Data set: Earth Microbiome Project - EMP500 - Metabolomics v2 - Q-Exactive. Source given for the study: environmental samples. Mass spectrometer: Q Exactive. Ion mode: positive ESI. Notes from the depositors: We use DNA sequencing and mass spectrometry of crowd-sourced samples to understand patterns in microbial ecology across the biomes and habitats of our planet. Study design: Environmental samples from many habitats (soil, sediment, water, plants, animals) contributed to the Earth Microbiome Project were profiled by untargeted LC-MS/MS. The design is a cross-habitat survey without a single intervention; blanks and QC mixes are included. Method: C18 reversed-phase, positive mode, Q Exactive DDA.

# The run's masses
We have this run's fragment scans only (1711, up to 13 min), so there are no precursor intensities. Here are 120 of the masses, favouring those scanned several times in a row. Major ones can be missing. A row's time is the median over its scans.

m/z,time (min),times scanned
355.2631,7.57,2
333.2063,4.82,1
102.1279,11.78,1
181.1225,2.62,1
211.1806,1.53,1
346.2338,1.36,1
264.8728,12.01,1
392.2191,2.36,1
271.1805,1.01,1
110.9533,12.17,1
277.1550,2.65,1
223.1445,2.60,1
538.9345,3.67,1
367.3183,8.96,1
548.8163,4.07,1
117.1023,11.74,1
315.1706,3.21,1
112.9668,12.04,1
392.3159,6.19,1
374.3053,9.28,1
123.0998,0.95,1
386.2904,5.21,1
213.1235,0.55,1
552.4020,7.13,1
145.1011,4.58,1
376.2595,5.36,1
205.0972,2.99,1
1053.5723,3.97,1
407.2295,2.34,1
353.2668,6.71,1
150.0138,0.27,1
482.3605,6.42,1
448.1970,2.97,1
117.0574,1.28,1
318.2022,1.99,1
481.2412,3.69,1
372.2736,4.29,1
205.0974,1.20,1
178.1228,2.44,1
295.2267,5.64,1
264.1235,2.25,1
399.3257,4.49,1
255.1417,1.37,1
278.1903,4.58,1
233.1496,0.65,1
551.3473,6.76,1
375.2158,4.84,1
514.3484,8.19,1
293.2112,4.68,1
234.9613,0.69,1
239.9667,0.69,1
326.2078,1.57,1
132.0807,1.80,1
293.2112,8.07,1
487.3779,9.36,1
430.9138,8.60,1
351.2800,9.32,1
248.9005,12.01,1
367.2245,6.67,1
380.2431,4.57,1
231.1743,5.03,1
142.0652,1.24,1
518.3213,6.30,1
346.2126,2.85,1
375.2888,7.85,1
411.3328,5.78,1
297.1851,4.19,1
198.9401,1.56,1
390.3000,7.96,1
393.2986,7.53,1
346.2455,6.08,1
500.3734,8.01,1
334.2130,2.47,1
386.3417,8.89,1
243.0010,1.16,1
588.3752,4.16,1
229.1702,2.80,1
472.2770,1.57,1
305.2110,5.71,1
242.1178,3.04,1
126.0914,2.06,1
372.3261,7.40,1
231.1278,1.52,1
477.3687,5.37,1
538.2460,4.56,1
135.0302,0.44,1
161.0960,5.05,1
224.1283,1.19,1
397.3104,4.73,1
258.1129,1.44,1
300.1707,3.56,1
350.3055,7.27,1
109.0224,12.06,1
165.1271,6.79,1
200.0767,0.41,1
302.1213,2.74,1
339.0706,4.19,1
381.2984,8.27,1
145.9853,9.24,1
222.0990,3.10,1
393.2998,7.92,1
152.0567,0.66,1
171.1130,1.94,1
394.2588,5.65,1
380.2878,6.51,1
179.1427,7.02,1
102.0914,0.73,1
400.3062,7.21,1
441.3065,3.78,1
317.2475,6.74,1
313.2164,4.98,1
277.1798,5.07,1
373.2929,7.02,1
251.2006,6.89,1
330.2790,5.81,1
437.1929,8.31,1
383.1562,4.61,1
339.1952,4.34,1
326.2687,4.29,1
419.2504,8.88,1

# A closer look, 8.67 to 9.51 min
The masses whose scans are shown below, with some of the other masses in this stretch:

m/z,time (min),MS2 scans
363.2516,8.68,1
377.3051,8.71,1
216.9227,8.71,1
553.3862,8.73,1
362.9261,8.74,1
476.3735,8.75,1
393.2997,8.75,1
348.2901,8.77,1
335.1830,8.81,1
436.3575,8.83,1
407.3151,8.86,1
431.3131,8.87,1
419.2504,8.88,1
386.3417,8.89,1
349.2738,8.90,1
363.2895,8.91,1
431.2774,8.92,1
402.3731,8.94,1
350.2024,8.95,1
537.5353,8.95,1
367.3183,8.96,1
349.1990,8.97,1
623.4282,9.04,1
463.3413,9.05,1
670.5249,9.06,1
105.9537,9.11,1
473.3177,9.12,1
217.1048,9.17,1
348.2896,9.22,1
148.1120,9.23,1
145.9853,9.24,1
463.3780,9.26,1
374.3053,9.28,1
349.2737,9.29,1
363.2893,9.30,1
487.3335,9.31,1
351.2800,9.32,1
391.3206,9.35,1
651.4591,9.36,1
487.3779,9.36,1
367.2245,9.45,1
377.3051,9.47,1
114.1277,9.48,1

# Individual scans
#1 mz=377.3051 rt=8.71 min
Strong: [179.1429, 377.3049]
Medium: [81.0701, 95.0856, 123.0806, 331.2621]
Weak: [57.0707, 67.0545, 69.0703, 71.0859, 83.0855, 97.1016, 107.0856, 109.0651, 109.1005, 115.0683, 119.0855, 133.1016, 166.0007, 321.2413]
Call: Composition C24H41O3+; not identified further. Confidence 0.99. Class: Fatty Acyls.
Assigned peaks: 377.3049: precursor; 331.2621: C22H35O2+ (C2H6O lost); 179.1429: C12H19O+; 133.1016: C10H13+; 123.0806: C8H11O+; 119.0855: C9H11+; 109.1005: C8H13+; 109.0651: C7H9O+; 107.0856: C8H11+; 97.1016: C7H13+; 95.0856: C7H11+; 83.0855: C6H11+; 81.0701: C6H9+; 71.0859: C5H11+; 69.0703: C5H9+; 67.0545: C5H7+; 57.0707: C4H9+

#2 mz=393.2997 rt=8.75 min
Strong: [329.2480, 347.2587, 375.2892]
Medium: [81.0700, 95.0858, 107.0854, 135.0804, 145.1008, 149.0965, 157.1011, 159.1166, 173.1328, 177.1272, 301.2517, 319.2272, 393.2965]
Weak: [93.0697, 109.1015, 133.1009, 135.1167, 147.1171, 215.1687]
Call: Composition C24H41O4+; not identified further. Confidence 0.99.
Assigned peaks: 393.2965: precursor; 375.2892: C24H39O3+ (H2O lost); 347.2587: C22H35O3+ (C2H6O lost); 329.2480: C22H33O2+; 319.2272: C20H31O3+ (C4H10O lost); 301.2517: C21H33O+ (C3H8O3 lost); 177.1272: C12H17O+; 173.1328: C13H17+; 159.1166: C12H15+; 157.1011: C12H13+; 149.0965: C10H13O+; 147.1171: C11H15+; 145.1008: C11H13+; 135.1167: C10H15+; 135.0804: C9H11O+; 133.1009: C10H13+; 109.1015: C8H13+; 107.0854: C8H11+; 95.0858: C7H11+; 93.0697: C7H9+; 81.0700: C6H9+

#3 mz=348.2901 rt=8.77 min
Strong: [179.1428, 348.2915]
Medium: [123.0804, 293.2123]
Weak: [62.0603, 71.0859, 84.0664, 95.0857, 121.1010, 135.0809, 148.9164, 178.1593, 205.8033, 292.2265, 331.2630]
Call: Composition C22H38NO2+; not identified further. Confidence 0.94.
Assigned peaks: 348.2915: precursor; 331.2630: C22H35O2+ (NH3 lost); 292.2265: C18H30NO2+ (C4H8 lost); 179.1428: C12H19O+; 178.1593: C12H20N+; 135.0809: C9H11O+; 123.0804: C8H11O+; 121.1010: C9H13+; 95.0857: C7H11+; 71.0859: C5H11+; 62.0603: C2H8NO+

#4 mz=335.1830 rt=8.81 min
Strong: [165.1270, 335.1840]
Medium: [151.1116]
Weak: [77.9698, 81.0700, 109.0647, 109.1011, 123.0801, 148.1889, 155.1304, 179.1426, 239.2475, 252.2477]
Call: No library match. Tentative formulas, best first: C17H28NaO5+, score 0.10. Small ions: 165.1270 C11H17O+, 151.1116 C10H15O+, 123.0801 C8H11O+, 109.1011 C8H13+, 109.0647 C7H9O+, 81.0700 C6H9+.

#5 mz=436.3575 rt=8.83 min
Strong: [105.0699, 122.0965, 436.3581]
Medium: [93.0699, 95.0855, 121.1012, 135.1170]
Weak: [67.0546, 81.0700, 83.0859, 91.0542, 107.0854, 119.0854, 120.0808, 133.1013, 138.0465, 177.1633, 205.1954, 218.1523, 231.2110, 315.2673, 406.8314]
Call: Likely formula C30H45NO ([M+H]+, ion C30H46NO+). Confidence 0.95. Class: Fatty Acyls.
Assigned peaks: 436.3581: precursor; 315.2673: C22H35O+; 231.2110: C17H27+; 205.1954: C15H25+; 177.1633: C13H21+; 135.1170: C10H15+; 133.1013: C10H13+; 122.0965: C8H12N+; 121.1012: C9H13+; 120.0808: C8H10N+; 119.0854: C9H11+; 107.0854: C8H11+; 105.0699: C8H9+; 95.0855: C7H11+; 93.0699: C7H9+; 91.0542: C7H7+; 83.0859: C6H11+; 81.0700: C6H9+; 67.0546: C5H7+

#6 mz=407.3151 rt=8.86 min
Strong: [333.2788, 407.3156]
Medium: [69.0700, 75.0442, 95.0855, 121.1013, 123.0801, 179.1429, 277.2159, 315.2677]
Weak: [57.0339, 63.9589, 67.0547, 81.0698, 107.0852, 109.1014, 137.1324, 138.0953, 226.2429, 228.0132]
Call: Ion formula probably C25H43O4+. Confidence 0.77.
Assigned peaks: 407.3156: precursor; 333.2788: C22H37O2+ (C3H6O2 lost); 315.2677: C22H35O+ (C3H8O3 lost); 277.2159: C18H29O2+; 179.1429: C12H19O+; 137.1324: C10H17+; 123.0801: C8H11O+; 121.1013: C9H13+; 109.1014: C8H13+; 107.0852: C8H11+; 95.0855: C7H11+; 81.0698: C6H9+; 75.0442: C3H7O2+; 69.0700: C5H9+; 67.0547: C5H7+; 57.0339: C3H5O+

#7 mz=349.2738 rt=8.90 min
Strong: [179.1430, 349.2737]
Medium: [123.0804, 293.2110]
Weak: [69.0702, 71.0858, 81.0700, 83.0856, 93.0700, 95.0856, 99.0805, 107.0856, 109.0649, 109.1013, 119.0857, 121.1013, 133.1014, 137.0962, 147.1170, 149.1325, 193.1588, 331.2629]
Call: Composition C22H37O3+; not identified further. Confidence 1.00. Class: Fatty Acyls.
Assigned peaks: 349.2737: precursor; 331.2629: C22H35O2+ (H2O lost); 293.2110: C18H29O3+ (C4H8 lost); 179.1430: C12H19O+; 123.0804: C8H11O+; 121.1013: C9H13+; 109.0649: C7H9O+; 95.0856: C7H11+; 81.0700: C6H9+; 69.0702: C5H9+

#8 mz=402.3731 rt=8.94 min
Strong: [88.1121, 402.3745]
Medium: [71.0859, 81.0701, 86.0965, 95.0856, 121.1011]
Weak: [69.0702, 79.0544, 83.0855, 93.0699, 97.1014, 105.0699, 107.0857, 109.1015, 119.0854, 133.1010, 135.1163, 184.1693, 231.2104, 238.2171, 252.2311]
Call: Likely formula C27H47NO ([M+H]+, ion C27H48NO+). Confidence 0.89.
Candidates for C27H47NO [M+H]+, with the chance of each: CCC=CCC=CCC=CCC=CCCCCCCCCC(=O)NCCCCC (in silico), p=0.16; other, p=0.84
Assigned peaks: 402.3745: precursor; 238.2171: C15H28NO+; 231.2104: C17H27+; 184.1693: C11H22NO+; 135.1163: C10H15+; 133.1010: C10H13+; 121.1011: C9H13+; 119.0854: C9H11+; 109.1015: C8H13+; 107.0857: C8H11+; 105.0699: C8H9+; 97.1014: C7H13+; 95.0856: C7H11+; 93.0699: C7H9+; 88.1121: C5H14N+; 86.0965: C5H12N+; 81.0701: C6H9+; 79.0544: C6H7+; 71.0859: C5H11+; 69.0702: C5H9+

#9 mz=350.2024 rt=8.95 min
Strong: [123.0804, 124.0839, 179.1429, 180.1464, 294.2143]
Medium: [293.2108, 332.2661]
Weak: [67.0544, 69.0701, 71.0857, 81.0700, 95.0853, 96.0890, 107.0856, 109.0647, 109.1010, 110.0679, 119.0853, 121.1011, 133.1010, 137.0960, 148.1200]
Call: Ion formula probably C18H30NaO5+. The selected precursor is its M+1 isotope peak.

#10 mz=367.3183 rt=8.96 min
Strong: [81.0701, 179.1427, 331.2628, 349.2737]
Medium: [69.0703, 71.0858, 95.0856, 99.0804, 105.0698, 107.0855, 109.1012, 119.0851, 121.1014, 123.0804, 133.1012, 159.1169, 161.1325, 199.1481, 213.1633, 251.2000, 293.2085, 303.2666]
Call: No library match. Formula: undetermined. Small ions: 161.1325 C12H17+, 159.1169 C12H15+, 133.1012 C10H13+, 123.0804 C8H11O+, 121.1014 C9H13+, 119.0851 C9H11+, 109.1012 C8H13+, 107.0855 C8H11+, 105.0698 C8H9+, 99.0804 C6H11O+, 95.0856 C7H11+, 81.0701 C6H9+, 71.0858 C5H11+, 69.0703 C5H9+.

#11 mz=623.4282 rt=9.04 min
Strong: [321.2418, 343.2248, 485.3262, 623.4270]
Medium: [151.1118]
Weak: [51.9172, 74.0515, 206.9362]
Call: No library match. Tentative formulas, best first: C37H60NaO6+, score 0.18. Small ions: 151.1118 C10H15O+.

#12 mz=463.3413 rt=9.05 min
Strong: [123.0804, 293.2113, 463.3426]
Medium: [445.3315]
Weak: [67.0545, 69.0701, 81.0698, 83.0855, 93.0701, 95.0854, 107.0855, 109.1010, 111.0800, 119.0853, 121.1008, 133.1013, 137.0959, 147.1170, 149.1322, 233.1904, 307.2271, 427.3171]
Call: Composition C28H47O5+; not identified further. Confidence 0.95.
Assigned peaks: 463.3426: precursor; 445.3315: C28H45O4+ (H2O lost); 307.2271: C19H31O3+; 293.2113: C18H29O3+; 233.1904: C16H25O+; 149.1322: C11H17+; 147.1170: C11H15+; 137.0959: C9H13O+; 133.1013: C10H13+; 123.0804: C8H11O+; 121.1008: C9H13+; 119.0853: C9H11+; 111.0800: C7H11O+; 109.1010: C8H13+; 107.0855: C8H11+; 95.0854: C7H11+; 93.0701: C7H9+; 83.0855: C6H11+; 81.0698: C6H9+; 69.0701: C5H9+; 67.0545: C5H7+

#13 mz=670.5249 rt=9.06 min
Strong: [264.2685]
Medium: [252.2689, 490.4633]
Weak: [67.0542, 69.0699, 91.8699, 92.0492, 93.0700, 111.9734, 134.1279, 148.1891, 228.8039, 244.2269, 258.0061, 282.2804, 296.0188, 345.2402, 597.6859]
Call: Fragments are those of a hexosylceramide. Mass fits HexCer 18:1;O2/14:1, C38H71NO8, as [M+H]+.
Assigned peaks: 490.4633: C32H60NO2+; 264.2685: C18H34N+; 252.2689: C17H34N+; 244.2269: C14H30NO2+; 93.0700: C7H9+; 69.0699: C5H9+

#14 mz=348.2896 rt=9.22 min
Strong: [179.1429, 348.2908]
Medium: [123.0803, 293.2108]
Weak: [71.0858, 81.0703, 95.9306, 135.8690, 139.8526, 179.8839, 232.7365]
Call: Ion formula probably C22H38NO2+. This scan alone may not settle the call. Confidence 0.89.
Assigned peaks: 348.2908: precursor; 179.1429: C12H19O+; 123.0803: C8H11O+; 81.0703: C6H9+; 71.0858: C5H11+

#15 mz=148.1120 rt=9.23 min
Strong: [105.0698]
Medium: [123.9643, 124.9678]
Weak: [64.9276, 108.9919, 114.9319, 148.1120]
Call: Composition C10H14N+; not identified further. Confidence 0.99.
Assigned peaks: 148.1120: precursor; 105.0698: C8H9+ (C2H5N lost)

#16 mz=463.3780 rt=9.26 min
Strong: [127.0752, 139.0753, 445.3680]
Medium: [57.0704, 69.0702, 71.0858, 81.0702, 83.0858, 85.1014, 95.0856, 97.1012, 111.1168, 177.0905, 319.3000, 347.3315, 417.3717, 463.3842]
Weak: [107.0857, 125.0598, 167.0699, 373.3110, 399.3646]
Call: Composition C29H51O4+; not identified further. Confidence 0.98.
Assigned peaks: 445.3680: C29H49O3+ (H2O lost); 417.3717: C28H49O2+ (CH2O2 lost); 373.3110: C25H41O2+ (C4H10O2 lost); 347.3315: C24H43O+; 319.3000: C22H39O+; 177.0905: C11H13O2+; 167.0699: C9H11O3+; 139.0753: C8H11O2+; 127.0752: C7H11O2+; 125.0598: C7H9O2+; 111.1168: C8H15+; 107.0857: C8H11+; 97.1012: C7H13+; 95.0856: C7H11+; 85.1014: C6H13+; 83.0858: C6H11+; 81.0702: C6H9+; 71.0858: C5H11+; 69.0702: C5H9+; 57.0704: C4H9+

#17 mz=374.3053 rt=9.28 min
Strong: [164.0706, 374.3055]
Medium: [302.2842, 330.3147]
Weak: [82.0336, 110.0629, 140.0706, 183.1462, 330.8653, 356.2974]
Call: Composition C24H40NO2+; not identified further. Confidence 0.99.
Assigned peaks: 374.3055: precursor; 330.3147: C23H40N+ (CO2 lost); 302.2842: C21H36N+ (C3H4O2 lost); 164.0706: C9H10NO2+; 140.0706: C7H10NO2+

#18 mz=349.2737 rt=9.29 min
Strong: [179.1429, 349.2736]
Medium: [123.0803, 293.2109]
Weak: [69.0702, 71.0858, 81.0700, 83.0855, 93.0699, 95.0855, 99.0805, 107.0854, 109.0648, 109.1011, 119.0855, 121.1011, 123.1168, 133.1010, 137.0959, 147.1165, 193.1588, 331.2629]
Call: Composition C22H37O3+; not identified further. Confidence 0.99.
Assigned peaks: 349.2736: precursor; 331.2629: C22H35O2+ (H2O lost); 293.2109: C18H29O3+ (C4H8 lost); 179.1429: C12H19O+; 123.0803: C8H11O+; 109.0648: C7H9O+; 95.0855: C7H11+; 81.0700: C6H9+

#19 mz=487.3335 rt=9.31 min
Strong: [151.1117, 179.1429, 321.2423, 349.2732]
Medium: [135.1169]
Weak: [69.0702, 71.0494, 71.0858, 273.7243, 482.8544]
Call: Composition C30H48O3P+; not identified further. This scan alone may not settle the call.

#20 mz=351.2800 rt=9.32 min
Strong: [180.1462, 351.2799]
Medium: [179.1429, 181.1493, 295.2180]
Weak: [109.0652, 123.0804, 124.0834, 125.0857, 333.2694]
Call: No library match. Formula: undetermined. Precursor loses H2O to 333.2694, C4H8 to 295.2180. Small ions: 123.0804 C8H11O+, 109.0652 C7H9O+.

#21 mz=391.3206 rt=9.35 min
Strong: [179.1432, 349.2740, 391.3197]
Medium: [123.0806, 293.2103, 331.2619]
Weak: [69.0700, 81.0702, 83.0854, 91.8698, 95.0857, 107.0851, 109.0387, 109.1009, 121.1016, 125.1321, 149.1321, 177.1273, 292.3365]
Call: Ion formula probably C25H43O3+. Confidence 0.70.
Assigned peaks: 391.3197: precursor; 349.2740: C22H37O3+ (C3H6 lost); 293.2103: C18H29O3+ (C7H14 lost); 179.1432: C12H19O+; 177.1273: C12H17O+; 149.1321: C11H17+; 125.1321: C9H17+; 123.0806: C8H11O+; 121.1016: C9H13+; 109.1009: C8H13+; 107.0851: C8H11+; 95.0857: C7H11+; 83.0854: C6H11+; 81.0702: C6H9+; 69.0700: C5H9+

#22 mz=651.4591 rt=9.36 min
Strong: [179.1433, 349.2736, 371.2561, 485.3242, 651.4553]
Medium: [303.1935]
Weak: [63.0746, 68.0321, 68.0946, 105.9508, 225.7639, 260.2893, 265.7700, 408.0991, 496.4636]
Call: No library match. Tentative formulas, best first: C39H64NaO6+, score 0.14.

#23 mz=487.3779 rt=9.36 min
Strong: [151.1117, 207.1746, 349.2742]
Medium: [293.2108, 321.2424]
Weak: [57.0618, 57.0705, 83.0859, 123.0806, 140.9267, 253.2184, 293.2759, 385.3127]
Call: Ion formula probably C31H51O4+. Confidence 0.76.
Assigned peaks: 349.2742: C22H37O3+; 321.2424: C20H33O3+; 293.2108: C18H29O3+; 207.1746: C14H23O+; 151.1117: C10H15O+; 123.0806: C8H11O+; 83.0859: C6H11+; 57.0705: C4H9+

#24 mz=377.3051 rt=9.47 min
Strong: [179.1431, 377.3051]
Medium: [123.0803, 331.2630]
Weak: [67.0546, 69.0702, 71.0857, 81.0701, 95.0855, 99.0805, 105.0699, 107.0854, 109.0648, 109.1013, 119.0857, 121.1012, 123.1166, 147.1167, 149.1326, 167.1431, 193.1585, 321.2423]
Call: Likely formula C24H40O3 ([M+H]+, ion C24H41O3+). Confidence 0.87. Class: Fatty Acyls.
Candidates for C24H40O3 [M+H]+, with the chance of each: CCCCCc1oc(C=CCCCCCCCCC(=O)OCC)c(C)c1C (in silico), p=0.16; other, p=0.84
Assigned peaks: 377.3051: precursor; 331.2630: C22H35O2+ (C2H6O lost); 321.2423: C20H33O3+ (C4H8 lost); 193.1585: C13H21O+; 179.1431: C12H19O+; 149.1326: C11H17+; 147.1167: C11H15+; 123.0803: C8H11O+; 121.1012: C9H13+; 109.0648: C7H9O+; 107.0854: C8H11+; 95.0855: C7H11+; 81.0701: C6H9+; 71.0857: C5H11+

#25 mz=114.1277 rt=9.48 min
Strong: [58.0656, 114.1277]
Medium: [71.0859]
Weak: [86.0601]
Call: Composition C7H16N+; not identified further. Confidence 0.97.
Assigned peaks: 114.1277: precursor; 71.0859: C5H11+ (C2H5N lost); 58.0656: C3H8N+ (C4H8 lost)

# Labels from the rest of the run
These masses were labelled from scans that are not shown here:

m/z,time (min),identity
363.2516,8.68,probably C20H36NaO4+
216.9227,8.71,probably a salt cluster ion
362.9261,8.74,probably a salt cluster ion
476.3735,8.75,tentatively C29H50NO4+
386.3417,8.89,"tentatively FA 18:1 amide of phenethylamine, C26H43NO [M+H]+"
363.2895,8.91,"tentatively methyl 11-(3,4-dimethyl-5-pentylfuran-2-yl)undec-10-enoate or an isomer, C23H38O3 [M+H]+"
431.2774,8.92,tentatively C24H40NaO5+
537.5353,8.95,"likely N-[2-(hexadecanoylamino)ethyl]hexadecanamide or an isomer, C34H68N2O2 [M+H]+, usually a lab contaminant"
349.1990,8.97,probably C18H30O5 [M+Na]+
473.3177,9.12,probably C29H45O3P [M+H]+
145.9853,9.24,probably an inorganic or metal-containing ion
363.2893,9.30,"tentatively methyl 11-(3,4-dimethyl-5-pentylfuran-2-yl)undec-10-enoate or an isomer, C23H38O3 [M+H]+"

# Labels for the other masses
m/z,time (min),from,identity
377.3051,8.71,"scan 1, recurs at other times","C24H41O3+ (perhaps background, or a peak's tail)"
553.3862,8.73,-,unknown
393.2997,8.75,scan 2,C24H41O4+
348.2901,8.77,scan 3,C22H38NO2+
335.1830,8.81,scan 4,unknown
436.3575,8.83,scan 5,probably C30H45NO [M+H]+
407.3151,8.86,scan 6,tentatively C25H43O4+
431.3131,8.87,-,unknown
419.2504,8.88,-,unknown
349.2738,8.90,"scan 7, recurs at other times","C22H37O3+ (perhaps background, or a peak's tail)"
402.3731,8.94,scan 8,probably C27H47NO [M+H]+
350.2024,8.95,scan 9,perhaps an isotope peak of C18H30NaO5+
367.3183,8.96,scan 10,unknown
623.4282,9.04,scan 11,unknown
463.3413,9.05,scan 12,C28H47O5+
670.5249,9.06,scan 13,"HexCer 18:1;O2/14:1, C38H71NO8 [M+H]+"
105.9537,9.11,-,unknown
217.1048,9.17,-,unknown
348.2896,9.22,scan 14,tentatively C22H38NO2+
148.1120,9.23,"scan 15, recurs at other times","C10H14N+ (perhaps background, or a peak's tail)"
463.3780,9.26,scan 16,C29H51O4+
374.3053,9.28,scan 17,C24H40NO2+
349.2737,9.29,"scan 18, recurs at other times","C22H37O3+ (perhaps background, or a peak's tail)"
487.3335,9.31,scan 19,probably C30H48O3P+
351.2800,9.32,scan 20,unknown
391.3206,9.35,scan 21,tentatively C25H43O3+
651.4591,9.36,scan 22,unknown
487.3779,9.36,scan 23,tentatively C31H51O4+
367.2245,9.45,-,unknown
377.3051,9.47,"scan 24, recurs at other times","probably C24H40O3 [M+H]+ (perhaps background, or a peak's tail)"
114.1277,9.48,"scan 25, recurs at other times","C7H16N+ (perhaps background, or a peak's tail)"